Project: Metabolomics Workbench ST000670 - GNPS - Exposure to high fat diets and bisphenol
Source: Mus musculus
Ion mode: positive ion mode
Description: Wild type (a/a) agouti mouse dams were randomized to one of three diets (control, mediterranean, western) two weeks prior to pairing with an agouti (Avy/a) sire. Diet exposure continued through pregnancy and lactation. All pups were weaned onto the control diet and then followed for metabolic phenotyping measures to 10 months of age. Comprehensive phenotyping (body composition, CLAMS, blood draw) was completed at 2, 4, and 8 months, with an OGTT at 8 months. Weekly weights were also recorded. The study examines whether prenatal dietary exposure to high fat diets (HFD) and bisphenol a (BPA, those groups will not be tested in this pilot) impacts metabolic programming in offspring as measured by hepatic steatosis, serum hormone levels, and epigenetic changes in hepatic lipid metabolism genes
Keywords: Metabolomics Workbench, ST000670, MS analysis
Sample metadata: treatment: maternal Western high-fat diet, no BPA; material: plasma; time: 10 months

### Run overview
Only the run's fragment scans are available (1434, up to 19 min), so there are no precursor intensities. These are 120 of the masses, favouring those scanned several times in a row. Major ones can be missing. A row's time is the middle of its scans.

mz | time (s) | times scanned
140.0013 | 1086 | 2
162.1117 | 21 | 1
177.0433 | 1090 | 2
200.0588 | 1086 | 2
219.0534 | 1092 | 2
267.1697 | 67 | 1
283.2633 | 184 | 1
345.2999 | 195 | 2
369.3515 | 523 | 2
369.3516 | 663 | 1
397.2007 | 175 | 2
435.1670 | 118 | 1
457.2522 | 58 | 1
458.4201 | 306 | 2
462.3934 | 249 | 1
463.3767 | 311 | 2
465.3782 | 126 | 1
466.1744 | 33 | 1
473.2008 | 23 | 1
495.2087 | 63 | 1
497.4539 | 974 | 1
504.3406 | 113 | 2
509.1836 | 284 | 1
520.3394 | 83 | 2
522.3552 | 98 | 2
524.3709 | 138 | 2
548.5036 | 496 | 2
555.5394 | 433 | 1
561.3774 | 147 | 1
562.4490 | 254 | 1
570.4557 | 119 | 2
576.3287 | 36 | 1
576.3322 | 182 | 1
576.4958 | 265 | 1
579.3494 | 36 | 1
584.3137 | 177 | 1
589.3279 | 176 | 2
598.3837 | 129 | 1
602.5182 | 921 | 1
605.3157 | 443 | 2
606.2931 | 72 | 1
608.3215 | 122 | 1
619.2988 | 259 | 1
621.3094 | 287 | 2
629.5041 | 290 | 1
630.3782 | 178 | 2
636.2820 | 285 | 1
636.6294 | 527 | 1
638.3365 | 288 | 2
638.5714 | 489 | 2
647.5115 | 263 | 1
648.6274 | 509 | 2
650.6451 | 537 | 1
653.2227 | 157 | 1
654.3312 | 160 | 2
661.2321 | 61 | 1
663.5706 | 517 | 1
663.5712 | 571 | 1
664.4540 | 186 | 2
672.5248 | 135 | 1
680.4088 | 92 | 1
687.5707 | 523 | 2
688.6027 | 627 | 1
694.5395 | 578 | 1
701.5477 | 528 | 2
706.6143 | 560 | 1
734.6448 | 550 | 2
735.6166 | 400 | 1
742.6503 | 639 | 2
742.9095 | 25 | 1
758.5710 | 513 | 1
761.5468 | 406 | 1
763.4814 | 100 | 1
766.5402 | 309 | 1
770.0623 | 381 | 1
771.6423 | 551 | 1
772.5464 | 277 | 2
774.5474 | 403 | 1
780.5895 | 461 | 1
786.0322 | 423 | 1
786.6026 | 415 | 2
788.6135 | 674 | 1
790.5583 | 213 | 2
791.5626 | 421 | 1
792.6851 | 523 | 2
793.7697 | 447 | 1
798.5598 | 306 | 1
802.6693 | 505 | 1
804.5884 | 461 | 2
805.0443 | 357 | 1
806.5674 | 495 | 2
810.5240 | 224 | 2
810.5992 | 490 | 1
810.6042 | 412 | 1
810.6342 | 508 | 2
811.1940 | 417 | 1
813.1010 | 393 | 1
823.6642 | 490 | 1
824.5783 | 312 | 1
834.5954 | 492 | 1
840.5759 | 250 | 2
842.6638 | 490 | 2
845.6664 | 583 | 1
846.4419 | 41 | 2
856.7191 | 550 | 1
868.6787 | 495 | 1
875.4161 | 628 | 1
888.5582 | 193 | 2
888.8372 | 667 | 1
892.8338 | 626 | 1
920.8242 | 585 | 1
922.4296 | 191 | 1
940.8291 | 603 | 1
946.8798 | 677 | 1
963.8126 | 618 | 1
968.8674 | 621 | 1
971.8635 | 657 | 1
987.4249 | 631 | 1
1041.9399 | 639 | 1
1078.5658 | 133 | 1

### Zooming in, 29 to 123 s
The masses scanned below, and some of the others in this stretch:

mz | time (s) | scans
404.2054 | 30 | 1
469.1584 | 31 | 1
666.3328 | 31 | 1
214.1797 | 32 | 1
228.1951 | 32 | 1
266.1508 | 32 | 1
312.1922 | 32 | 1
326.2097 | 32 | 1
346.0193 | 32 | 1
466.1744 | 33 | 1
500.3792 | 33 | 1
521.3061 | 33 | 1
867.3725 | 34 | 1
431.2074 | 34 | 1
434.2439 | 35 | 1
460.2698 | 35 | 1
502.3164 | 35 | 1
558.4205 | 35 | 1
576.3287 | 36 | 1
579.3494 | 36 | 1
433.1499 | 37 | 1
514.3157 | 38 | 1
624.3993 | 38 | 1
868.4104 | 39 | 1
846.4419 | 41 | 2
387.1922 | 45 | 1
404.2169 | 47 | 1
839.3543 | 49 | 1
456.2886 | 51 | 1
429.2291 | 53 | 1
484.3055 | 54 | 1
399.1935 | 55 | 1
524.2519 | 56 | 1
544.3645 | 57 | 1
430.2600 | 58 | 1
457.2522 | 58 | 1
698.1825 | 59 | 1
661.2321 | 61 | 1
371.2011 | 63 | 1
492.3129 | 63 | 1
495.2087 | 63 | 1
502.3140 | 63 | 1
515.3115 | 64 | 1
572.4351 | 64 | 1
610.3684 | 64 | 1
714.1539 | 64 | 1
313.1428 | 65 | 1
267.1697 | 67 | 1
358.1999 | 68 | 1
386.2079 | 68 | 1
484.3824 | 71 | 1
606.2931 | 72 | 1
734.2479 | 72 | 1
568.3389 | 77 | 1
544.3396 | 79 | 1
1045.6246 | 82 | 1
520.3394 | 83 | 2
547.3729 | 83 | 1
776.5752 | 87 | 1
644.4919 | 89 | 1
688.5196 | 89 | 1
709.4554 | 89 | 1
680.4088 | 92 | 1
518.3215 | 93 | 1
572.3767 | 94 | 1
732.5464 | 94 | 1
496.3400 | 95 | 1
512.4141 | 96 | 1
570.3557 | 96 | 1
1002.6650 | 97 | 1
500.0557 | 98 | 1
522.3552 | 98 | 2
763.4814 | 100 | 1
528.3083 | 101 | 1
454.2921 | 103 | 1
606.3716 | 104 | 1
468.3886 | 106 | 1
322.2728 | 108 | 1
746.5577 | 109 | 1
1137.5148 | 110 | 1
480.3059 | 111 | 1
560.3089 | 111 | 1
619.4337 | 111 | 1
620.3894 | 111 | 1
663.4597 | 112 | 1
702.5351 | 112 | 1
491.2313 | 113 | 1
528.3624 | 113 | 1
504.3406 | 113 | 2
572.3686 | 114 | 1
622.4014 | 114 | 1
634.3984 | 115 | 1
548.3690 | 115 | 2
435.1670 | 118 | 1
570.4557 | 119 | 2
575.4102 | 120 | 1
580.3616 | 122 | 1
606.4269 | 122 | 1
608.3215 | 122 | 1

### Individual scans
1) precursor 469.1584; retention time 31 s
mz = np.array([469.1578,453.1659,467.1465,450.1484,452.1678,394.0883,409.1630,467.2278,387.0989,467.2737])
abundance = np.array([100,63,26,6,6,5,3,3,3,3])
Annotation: Formula candidates: C22H26N2NaO8+ 0.11.

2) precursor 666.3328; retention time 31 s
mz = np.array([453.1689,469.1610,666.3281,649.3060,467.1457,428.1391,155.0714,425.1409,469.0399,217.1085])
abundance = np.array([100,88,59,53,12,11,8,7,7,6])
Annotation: Losses from the precursor: NH3 to 649.3060. Low-mass fragments fit 155.0714 C8H11O3+.

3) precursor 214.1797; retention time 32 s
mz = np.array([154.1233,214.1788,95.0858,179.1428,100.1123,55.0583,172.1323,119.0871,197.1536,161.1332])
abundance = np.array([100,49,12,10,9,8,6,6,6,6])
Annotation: Likely formula C12H23NO2 ([M+H]+, ion C12H24NO2+).
Peak assignments: 95.0858 C7H11+; 100.1123 C6H14N+; 154.1233 C9H16NO+ (C3H8O lost); 161.1332 C12H17+ (2 H2O + NH3 lost); 179.1428 C12H19O+ (H2O + NH3 lost); 197.1536 C12H21O2+ (NH3 lost); 214.1788 C12H24NO2+ precursor

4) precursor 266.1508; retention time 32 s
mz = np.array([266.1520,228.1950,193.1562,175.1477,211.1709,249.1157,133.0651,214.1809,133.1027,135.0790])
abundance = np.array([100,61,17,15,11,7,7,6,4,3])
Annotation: Best ion formula, uncertain: C13H25KNO2+. Another ion of the same compound would help confirm this.

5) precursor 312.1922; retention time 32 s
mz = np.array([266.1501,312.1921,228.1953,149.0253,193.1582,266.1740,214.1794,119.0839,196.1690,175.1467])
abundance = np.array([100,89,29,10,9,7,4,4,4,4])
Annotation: Losses from the precursor: C2H6O to 266.1501. Formula candidates: C15H26N3O4+ 0.37.

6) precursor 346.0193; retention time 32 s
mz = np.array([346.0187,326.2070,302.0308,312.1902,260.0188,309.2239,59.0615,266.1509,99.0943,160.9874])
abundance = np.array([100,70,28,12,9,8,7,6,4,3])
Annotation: Losses from the precursor: CO2 to 302.0308, C3H2O3 to 260.0188. Low-mass fragments fit 59.0615 C2H7N2+.

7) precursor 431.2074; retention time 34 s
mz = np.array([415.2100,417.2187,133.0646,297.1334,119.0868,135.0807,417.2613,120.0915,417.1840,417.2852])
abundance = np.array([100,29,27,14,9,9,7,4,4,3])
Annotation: The ion is C24H31O7+. A better scan would help confirm this.

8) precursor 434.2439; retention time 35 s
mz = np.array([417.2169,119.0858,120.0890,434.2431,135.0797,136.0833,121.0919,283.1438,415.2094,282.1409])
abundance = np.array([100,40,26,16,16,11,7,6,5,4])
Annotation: Losses from the precursor: NH3 to 417.2169. Formula candidates: C26H32N3O3+ 0.84. Top candidate: [M+H]+ of C26H31N3O3. If C26H32N3O3+: assigned product ions: 417.2169 C26H29N2O3+, 283.1438 C17H19N2O2+, 119.0858 C9H11+.

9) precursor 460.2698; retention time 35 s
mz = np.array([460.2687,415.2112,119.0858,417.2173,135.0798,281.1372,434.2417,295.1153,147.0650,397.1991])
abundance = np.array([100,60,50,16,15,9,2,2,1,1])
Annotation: Best ion formula, uncertain: C26H38NO6+.
Peak assignments: 119.0858 C9H11+; 135.0798 C9H11O+; 281.1372 C15H21O5+; 415.2112 C24H31O6+ (C2H7N lost); 460.2687 C26H38NO6+ precursor

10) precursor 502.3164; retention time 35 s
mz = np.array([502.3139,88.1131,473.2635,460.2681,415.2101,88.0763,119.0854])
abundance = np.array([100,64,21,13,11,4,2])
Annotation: Low-mass fragments fit 88.1131 C5H14N+, 88.0763 C4H10NO+.

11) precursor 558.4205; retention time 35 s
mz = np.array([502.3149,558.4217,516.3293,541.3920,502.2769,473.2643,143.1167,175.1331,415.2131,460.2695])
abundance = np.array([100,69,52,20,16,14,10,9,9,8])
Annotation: Best ion formula, uncertain: C27H60NO10+. A better scan would help confirm this. Much of the strong signal is not assigned to this ion.

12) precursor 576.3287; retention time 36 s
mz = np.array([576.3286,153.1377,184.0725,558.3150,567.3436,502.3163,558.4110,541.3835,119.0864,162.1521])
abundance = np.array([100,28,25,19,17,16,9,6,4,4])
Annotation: Low-mass fragments fit 119.0864 C9H11+.

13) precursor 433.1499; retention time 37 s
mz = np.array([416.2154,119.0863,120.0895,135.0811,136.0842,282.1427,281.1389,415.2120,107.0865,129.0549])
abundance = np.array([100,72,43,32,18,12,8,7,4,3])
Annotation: Low-mass fragments fit 135.0811 C9H11O+, 119.0863 C9H11+.

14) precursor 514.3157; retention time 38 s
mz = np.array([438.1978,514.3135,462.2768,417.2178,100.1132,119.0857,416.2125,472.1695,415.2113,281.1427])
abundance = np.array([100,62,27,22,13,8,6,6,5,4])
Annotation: Low-mass fragments fit 119.0857 C9H11+, 100.1132 C6H14N+.

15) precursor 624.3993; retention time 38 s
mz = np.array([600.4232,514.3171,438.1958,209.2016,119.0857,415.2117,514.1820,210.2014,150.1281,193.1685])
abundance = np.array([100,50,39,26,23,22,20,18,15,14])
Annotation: Low-mass fragments fit 150.1281 C10H16N+, 119.0857 C9H11+.

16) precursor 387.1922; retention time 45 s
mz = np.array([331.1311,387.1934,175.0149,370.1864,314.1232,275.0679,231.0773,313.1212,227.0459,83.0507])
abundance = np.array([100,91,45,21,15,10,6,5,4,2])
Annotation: Losses from the precursor: C4H8 to 331.1311. Formula candidates: C19H32O6P+ 0.30; C21H27N2O5+ 0.24. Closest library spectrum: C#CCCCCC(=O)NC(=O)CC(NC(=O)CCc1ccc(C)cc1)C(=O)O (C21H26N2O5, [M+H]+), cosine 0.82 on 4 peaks; too weak to name it.

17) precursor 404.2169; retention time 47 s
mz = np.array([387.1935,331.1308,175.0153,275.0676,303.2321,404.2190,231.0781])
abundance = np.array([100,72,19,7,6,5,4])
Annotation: Formula candidates: C21H30N3O5+ 0.66. If C21H30N3O5+: fragments: 387.1935 C21H27N2O5+, 331.1308 C17H19N2O5+, 275.0676 C13H11N2O5+.

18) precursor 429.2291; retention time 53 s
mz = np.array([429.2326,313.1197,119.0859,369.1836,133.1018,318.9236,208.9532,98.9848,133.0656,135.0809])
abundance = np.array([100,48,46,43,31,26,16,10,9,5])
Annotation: Low-mass fragments fit 133.1018 C10H13+, 119.0859 C9H11+.

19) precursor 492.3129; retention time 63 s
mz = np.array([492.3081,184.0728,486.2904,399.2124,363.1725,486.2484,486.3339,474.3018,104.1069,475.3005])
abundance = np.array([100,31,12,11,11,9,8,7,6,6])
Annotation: Losses from the precursor: H2O to 474.3018. Low-mass fragments fit 104.1069 C5H14NO+. Possible markers: 104.1069 (choline).

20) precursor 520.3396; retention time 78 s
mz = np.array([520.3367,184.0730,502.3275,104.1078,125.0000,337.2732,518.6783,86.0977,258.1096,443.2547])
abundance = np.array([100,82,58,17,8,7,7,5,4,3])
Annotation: lysophosphatidylcholine; LPC 18:2; C26H50NO7P; [M+H]+.
Peak assignments: 104.1078 C5H14NO+; 125.0000 C2H6O4P+; 258.1096 C8H21NO6P+; 337.2732 C21H37O3+; 443.2547 C23H40O6P+; 502.3275 C26H49NO6P+ (H2O lost); 520.3367 C26H51NO7P+ precursor

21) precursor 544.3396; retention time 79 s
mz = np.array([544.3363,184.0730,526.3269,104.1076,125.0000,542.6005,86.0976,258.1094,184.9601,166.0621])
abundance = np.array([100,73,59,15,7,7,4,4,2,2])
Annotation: LPC 20:4, C28H50NO7P, [M+H]+; lysophosphatidylcholine by its class-specific fragments.
Peak assignments: 86.0976 C5H12N+; 104.1076 C5H14NO+; 125.0000 C2H6O4P+; 258.1094 C8H21NO6P+; 544.3363 C28H51NO7P+ precursor

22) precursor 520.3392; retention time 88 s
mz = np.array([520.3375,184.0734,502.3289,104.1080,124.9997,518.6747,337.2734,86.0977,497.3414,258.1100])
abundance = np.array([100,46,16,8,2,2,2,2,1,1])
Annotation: [M+H]+ of LPC 18:2, C26H50NO7P (rule-based lipid annotation). The chain is known only by its carbons and double bonds.
Peak assignments: 104.1080 C5H14NO+; 124.9997 C2H6O4P+; 502.3289 C26H49NO6P+ (H2O lost); 520.3375 C26H51NO7P+ precursor

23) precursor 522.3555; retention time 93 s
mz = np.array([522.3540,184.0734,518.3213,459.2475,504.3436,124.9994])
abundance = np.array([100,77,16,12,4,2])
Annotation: The ion is C26H53NO7P+. Class: Glycerophospholipids.
Peak assignments: 504.3436 C26H51NO6P+ (H2O lost); 522.3540 C26H53NO7P+ precursor

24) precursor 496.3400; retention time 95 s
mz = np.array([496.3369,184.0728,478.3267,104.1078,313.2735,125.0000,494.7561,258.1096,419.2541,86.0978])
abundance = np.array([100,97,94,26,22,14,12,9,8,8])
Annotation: Fragments are those of a lysophosphatidylcholine. Mass fits LPC 16:0, C24H50NO7P, as [M+H]+. The spectrum gives chain length, not branching or attachment site.
Peak assignments: 104.1078 C5H14NO+; 125.0000 C2H6O4P+; 258.1096 C8H21NO6P+; 313.2735 C19H37O3+; 419.2541 C21H40O6P+; 496.3369 C24H51NO7P+ precursor

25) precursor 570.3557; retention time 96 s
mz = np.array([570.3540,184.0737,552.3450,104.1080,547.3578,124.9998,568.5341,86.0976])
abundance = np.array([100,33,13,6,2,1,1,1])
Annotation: Lipid: LPC 22:5 (C30H52NO7P, [M+H]+).
Peak assignments: 104.1080 C5H14NO+; 124.9998 C2H6O4P+; 552.3450 C30H51NO6P+ (H2O lost); 570.3540 C30H53NO7P+ precursor

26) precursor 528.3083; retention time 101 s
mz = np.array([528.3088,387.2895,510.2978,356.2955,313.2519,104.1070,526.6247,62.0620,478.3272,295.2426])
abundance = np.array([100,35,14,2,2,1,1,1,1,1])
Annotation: lysophosphatidylethanolamine; LPE 22:5; C27H46NO7P; [M+H]+.
Peak assignments: 313.2519 C22H33O+; 356.2955 C24H38NO+; 387.2895 C25H39O3+; 510.2978 C27H45NO6P+ (H2O lost); 528.3088 C27H47NO7P+ precursor

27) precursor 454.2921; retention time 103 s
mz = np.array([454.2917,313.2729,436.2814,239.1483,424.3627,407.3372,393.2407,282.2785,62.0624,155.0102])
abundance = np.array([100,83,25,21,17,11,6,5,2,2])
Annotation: Level 3: LPE 16:0 | C21H44NO7P | [M+H]+.
Peak assignments: 282.2785 C18H36NO+; 313.2729 C19H37O3+; 393.2407 C19H38O6P+ (C2H7NO lost); 436.2814 C21H43NO6P+ (H2O lost); 454.2917 C21H45NO7P+ precursor

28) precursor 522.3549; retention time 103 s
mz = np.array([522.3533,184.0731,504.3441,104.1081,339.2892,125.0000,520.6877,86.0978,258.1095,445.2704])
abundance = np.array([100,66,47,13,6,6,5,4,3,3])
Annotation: lysophosphatidylcholine; LPC 18:1; C26H52NO7P; [M+H]+. The chain is known only by its carbons and double bonds.
Peak assignments: 104.1081 C5H14NO+; 125.0000 C2H6O4P+; 258.1095 C8H21NO6P+; 339.2892 C21H39O3+; 504.3441 C26H51NO6P+ (H2O lost); 522.3533 C26H53NO7P+ precursor

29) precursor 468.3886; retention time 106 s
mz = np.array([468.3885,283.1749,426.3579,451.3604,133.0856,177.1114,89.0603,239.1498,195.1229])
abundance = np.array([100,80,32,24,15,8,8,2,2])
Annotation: Likely formula C24H50O7 ([M+NH4]+, ion C24H54NO7+). Class: Organooxygen compounds.
Ranked candidates for C24H50O7 [M+NH4]+: Hexaethylene glycol monododecyl ether, CCCCCCCCCCCCOCCOCCOCCOCCOCCOCCO, p=0.45; CCCCCCCCCCC(C)OCCOCCOCCOCCOCCOCCO (in silico), p=0.04; CCCCCCCC(CCCC)OCCOCCOCCOCCOCCOCCO, p=0.03; something else, p=0.48
Peak assignments: 283.1749 C12H27O7+; 468.3885 C24H54NO7+ precursor

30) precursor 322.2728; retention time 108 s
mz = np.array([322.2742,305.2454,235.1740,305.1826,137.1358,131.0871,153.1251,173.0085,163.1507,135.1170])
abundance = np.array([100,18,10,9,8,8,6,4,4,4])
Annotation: Best ion formula, uncertain: C20H36NO2+. A better scan would help confirm this.

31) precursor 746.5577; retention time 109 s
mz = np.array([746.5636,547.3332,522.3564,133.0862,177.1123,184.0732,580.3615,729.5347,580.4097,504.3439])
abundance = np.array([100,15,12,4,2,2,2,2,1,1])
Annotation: Losses from the precursor: NH3 to 729.5347.

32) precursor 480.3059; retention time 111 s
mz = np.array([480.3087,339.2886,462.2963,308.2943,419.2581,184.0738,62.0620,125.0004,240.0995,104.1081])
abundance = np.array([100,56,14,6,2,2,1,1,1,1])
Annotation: LPE 18:1, C23H46NO7P, [M+H]+; lysophosphatidylethanolamine by its class-specific fragments. Double-bond position and branching are not determined.
Peak assignments: 308.2943 C20H38NO+; 339.2886 C21H39O3+; 462.2963 C23H45NO6P+ (H2O lost); 480.3087 C23H47NO7P+ precursor

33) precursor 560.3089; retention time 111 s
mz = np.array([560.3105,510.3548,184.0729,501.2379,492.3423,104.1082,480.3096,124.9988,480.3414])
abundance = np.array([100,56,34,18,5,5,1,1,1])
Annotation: Best ion formula, uncertain: C26H52KNO7P+. A better scan would help confirm this.

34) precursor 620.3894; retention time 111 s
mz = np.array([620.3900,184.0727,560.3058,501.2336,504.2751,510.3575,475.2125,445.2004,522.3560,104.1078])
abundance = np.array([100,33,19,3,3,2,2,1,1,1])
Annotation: Best ion formula, uncertain: C31H59NO9P+. A better scan would help confirm this.
Peak assignments: 504.2751 C24H43NO8P+; 510.3575 C25H53NO7P+; 522.3560 C26H53NO7P+ (C5H6O2 lost); 620.3900 C31H59NO9P+ precursor

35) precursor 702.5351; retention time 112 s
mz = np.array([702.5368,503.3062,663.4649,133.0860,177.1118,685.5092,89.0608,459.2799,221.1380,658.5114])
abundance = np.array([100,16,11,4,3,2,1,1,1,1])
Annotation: Best ion formula, uncertain: C35H76NO12+.
Ranked candidates for C35H72O12 [M+NH4]+: CCCCCCCCCCCCCOCCOCCOCCOCCOCCOCCOCCOCCOCCOCCOCCO, p=0.13; CCCCCCCCCCCC(C)OCCOCCOCCOCCOCCOCCOCCOCCOCCOCCOCCO (in silico), p=0.08; something else, p=0.79
Peak assignments: 89.0608 C4H9O2+; 133.0860 C6H13O3+; 177.1118 C8H17O4+; 221.1380 C10H21O5+; 459.2799 C20H43O11+; 503.3062 C22H47O12+; 685.5092 C35H73O12+ (NH3 lost); 702.5368 C35H76NO12+ precursor

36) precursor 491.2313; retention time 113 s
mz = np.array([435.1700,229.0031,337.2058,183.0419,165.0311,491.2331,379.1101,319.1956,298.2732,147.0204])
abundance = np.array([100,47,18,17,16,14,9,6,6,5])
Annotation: Best ion formula, uncertain: C23H41O7P2+.
Peak assignments: 147.0204 C5H8O3P+; 165.0311 C5H10O4P+; 229.0031 C5H11O6P2+; 337.2058 C16H35O3P2+; 379.1101 C15H25O7P2+; 435.1700 C19H33O7P2+ (C4H8 lost); 491.2331 C23H41O7P2+ precursor

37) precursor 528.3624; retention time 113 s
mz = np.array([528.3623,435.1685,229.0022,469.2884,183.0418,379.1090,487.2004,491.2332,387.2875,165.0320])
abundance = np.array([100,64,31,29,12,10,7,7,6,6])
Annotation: Losses from the precursor: C3H9N to 469.2884.

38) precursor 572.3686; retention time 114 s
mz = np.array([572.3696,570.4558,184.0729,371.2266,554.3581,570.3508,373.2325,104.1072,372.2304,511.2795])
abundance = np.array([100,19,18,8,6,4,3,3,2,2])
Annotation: Lipid: LPC 22:4 (C30H54NO7P, [M+H]+). Double-bond position and branching are not determined.
Peak assignments: 104.1072 C5H14NO+; 554.3581 C30H53NO6P+ (H2O lost); 572.3696 C30H55NO7P+ precursor

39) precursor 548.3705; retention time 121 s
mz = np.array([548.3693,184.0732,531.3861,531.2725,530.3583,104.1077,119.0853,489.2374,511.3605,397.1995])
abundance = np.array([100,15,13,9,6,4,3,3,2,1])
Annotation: Fragments are those of a lysophosphatidylcholine. Mass fits LPC 20:2, C28H54NO7P, as [M+H]+. Double-bond position and branching are not determined.
Peak assignments: 104.1077 C5H14NO+; 119.0853 C9H11+; 530.3583 C28H53NO6P+ (H2O lost); 548.3693 C28H55NO7P+ precursor

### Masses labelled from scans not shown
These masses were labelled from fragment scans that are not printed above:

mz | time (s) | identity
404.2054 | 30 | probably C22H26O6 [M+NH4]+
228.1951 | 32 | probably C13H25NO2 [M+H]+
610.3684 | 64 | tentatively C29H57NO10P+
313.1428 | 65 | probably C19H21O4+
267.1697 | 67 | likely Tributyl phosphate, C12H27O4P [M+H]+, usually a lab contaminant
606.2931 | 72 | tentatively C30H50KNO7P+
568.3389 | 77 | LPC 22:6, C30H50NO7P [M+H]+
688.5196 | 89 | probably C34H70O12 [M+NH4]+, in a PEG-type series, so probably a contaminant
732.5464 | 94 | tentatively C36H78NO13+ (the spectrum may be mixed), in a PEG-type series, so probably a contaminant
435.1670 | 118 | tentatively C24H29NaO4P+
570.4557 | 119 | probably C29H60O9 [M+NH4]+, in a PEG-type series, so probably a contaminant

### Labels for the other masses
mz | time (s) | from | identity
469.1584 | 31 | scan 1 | unassigned
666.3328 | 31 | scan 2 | unassigned
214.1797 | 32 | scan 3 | probably C12H23NO2 [M+H]+
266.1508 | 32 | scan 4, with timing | probably [M+K]+ of the molecule that gives 228.1951 (C13H25NO2)
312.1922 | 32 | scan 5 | unassigned
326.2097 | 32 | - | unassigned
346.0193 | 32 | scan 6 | unassigned
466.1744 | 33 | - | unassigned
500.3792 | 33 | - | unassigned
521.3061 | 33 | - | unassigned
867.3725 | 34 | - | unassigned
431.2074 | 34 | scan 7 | probably C24H31O7+
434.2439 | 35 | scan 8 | unassigned
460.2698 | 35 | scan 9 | tentatively C26H38NO6+
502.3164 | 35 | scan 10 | unassigned
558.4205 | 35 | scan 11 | tentatively C27H60NO10+ (the spectrum may be mixed)
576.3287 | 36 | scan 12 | unassigned
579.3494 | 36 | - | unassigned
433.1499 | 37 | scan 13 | unassigned
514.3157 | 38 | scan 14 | unassigned
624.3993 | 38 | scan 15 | unassigned
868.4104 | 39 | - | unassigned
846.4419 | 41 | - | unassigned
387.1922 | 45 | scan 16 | unassigned
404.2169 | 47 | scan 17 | unassigned
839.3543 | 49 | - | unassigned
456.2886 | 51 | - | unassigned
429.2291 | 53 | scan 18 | unassigned
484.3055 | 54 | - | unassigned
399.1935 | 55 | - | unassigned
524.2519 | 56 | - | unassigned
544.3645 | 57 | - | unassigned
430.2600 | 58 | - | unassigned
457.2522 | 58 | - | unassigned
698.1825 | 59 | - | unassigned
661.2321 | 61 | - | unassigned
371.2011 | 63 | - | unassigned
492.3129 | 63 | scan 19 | unassigned
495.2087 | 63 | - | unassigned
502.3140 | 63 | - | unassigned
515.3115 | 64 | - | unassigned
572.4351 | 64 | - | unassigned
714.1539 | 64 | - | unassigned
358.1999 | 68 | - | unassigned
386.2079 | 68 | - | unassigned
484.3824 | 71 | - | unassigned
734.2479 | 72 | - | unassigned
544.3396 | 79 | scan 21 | LPC 20:4, C28H50NO7P [M+H]+
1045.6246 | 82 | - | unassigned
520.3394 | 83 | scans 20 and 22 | LPC 18:2, C26H50NO7P [M+H]+
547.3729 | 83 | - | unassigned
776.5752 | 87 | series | likely an ethoxylated polymer, in a series 44.026 Da apart in neutral mass
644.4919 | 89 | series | likely an ethoxylated polymer, in a series 44.026 Da apart in neutral mass
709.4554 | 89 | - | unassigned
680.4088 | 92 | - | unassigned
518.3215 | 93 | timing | probably [M+Na]+ of the molecule that gives 496.3400 (LPC 16:0)
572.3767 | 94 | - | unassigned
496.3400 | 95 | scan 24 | LPC 16:0, C24H50NO7P [M+H]+
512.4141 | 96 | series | likely an ethoxylated polymer, in a series 44.026 Da apart in neutral mass
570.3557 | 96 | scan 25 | LPC 22:5, C30H52NO7P [M+H]+
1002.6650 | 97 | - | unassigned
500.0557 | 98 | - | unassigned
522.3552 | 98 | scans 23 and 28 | LPC 18:1, C26H52NO7P [M+H]+
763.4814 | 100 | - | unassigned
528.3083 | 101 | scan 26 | LPE 22:5, C27H46NO7P [M+H]+
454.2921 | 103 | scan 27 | LPE 16:0, C21H44NO7P [M+H]+
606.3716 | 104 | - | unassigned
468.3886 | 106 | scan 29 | probably C24H50O7 [M+NH4]+, in a PEG-type series, so probably a contaminant
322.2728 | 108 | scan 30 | tentatively C20H36NO2+
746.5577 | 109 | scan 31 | unassigned
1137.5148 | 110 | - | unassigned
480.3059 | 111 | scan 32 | LPE 18:1, C23H46NO7P [M+H]+
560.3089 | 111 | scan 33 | tentatively C26H52KNO7P+
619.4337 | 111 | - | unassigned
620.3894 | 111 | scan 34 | tentatively C31H59NO9P+
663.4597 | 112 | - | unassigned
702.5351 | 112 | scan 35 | tentatively C35H76NO12+
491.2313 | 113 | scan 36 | tentatively C23H41O7P2+
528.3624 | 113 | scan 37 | unassigned
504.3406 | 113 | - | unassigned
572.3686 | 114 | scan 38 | LPC 22:4, C30H54NO7P [M+H]+
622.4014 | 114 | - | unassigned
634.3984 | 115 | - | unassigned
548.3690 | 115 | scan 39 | LPC 20:2, C28H54NO7P [M+H]+
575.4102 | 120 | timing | probably [M+Na]+ of the molecule that gives 570.4557 (C29H60O9), in a PEG-type series, so probably a contaminant
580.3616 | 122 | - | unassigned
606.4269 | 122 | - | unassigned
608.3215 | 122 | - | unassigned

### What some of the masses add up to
- At 32 s, 2 masses probably come from one molecule, C13H25NO2: 228.1951 [M+H]+ and 266.1508 [M+K]+.
- At 95 s, 2 masses probably come from one molecule, LPC 16:0 (C24H50NO7P): 496.3400 [M+H]+ and 518.3215 [M+Na]+.
- At 119 s, 2 masses probably come from one molecule, C29H60O9, in a PEG-type series, so probably a contaminant: 570.4557 [M+NH4]+ and 575.4102 [M+Na]+.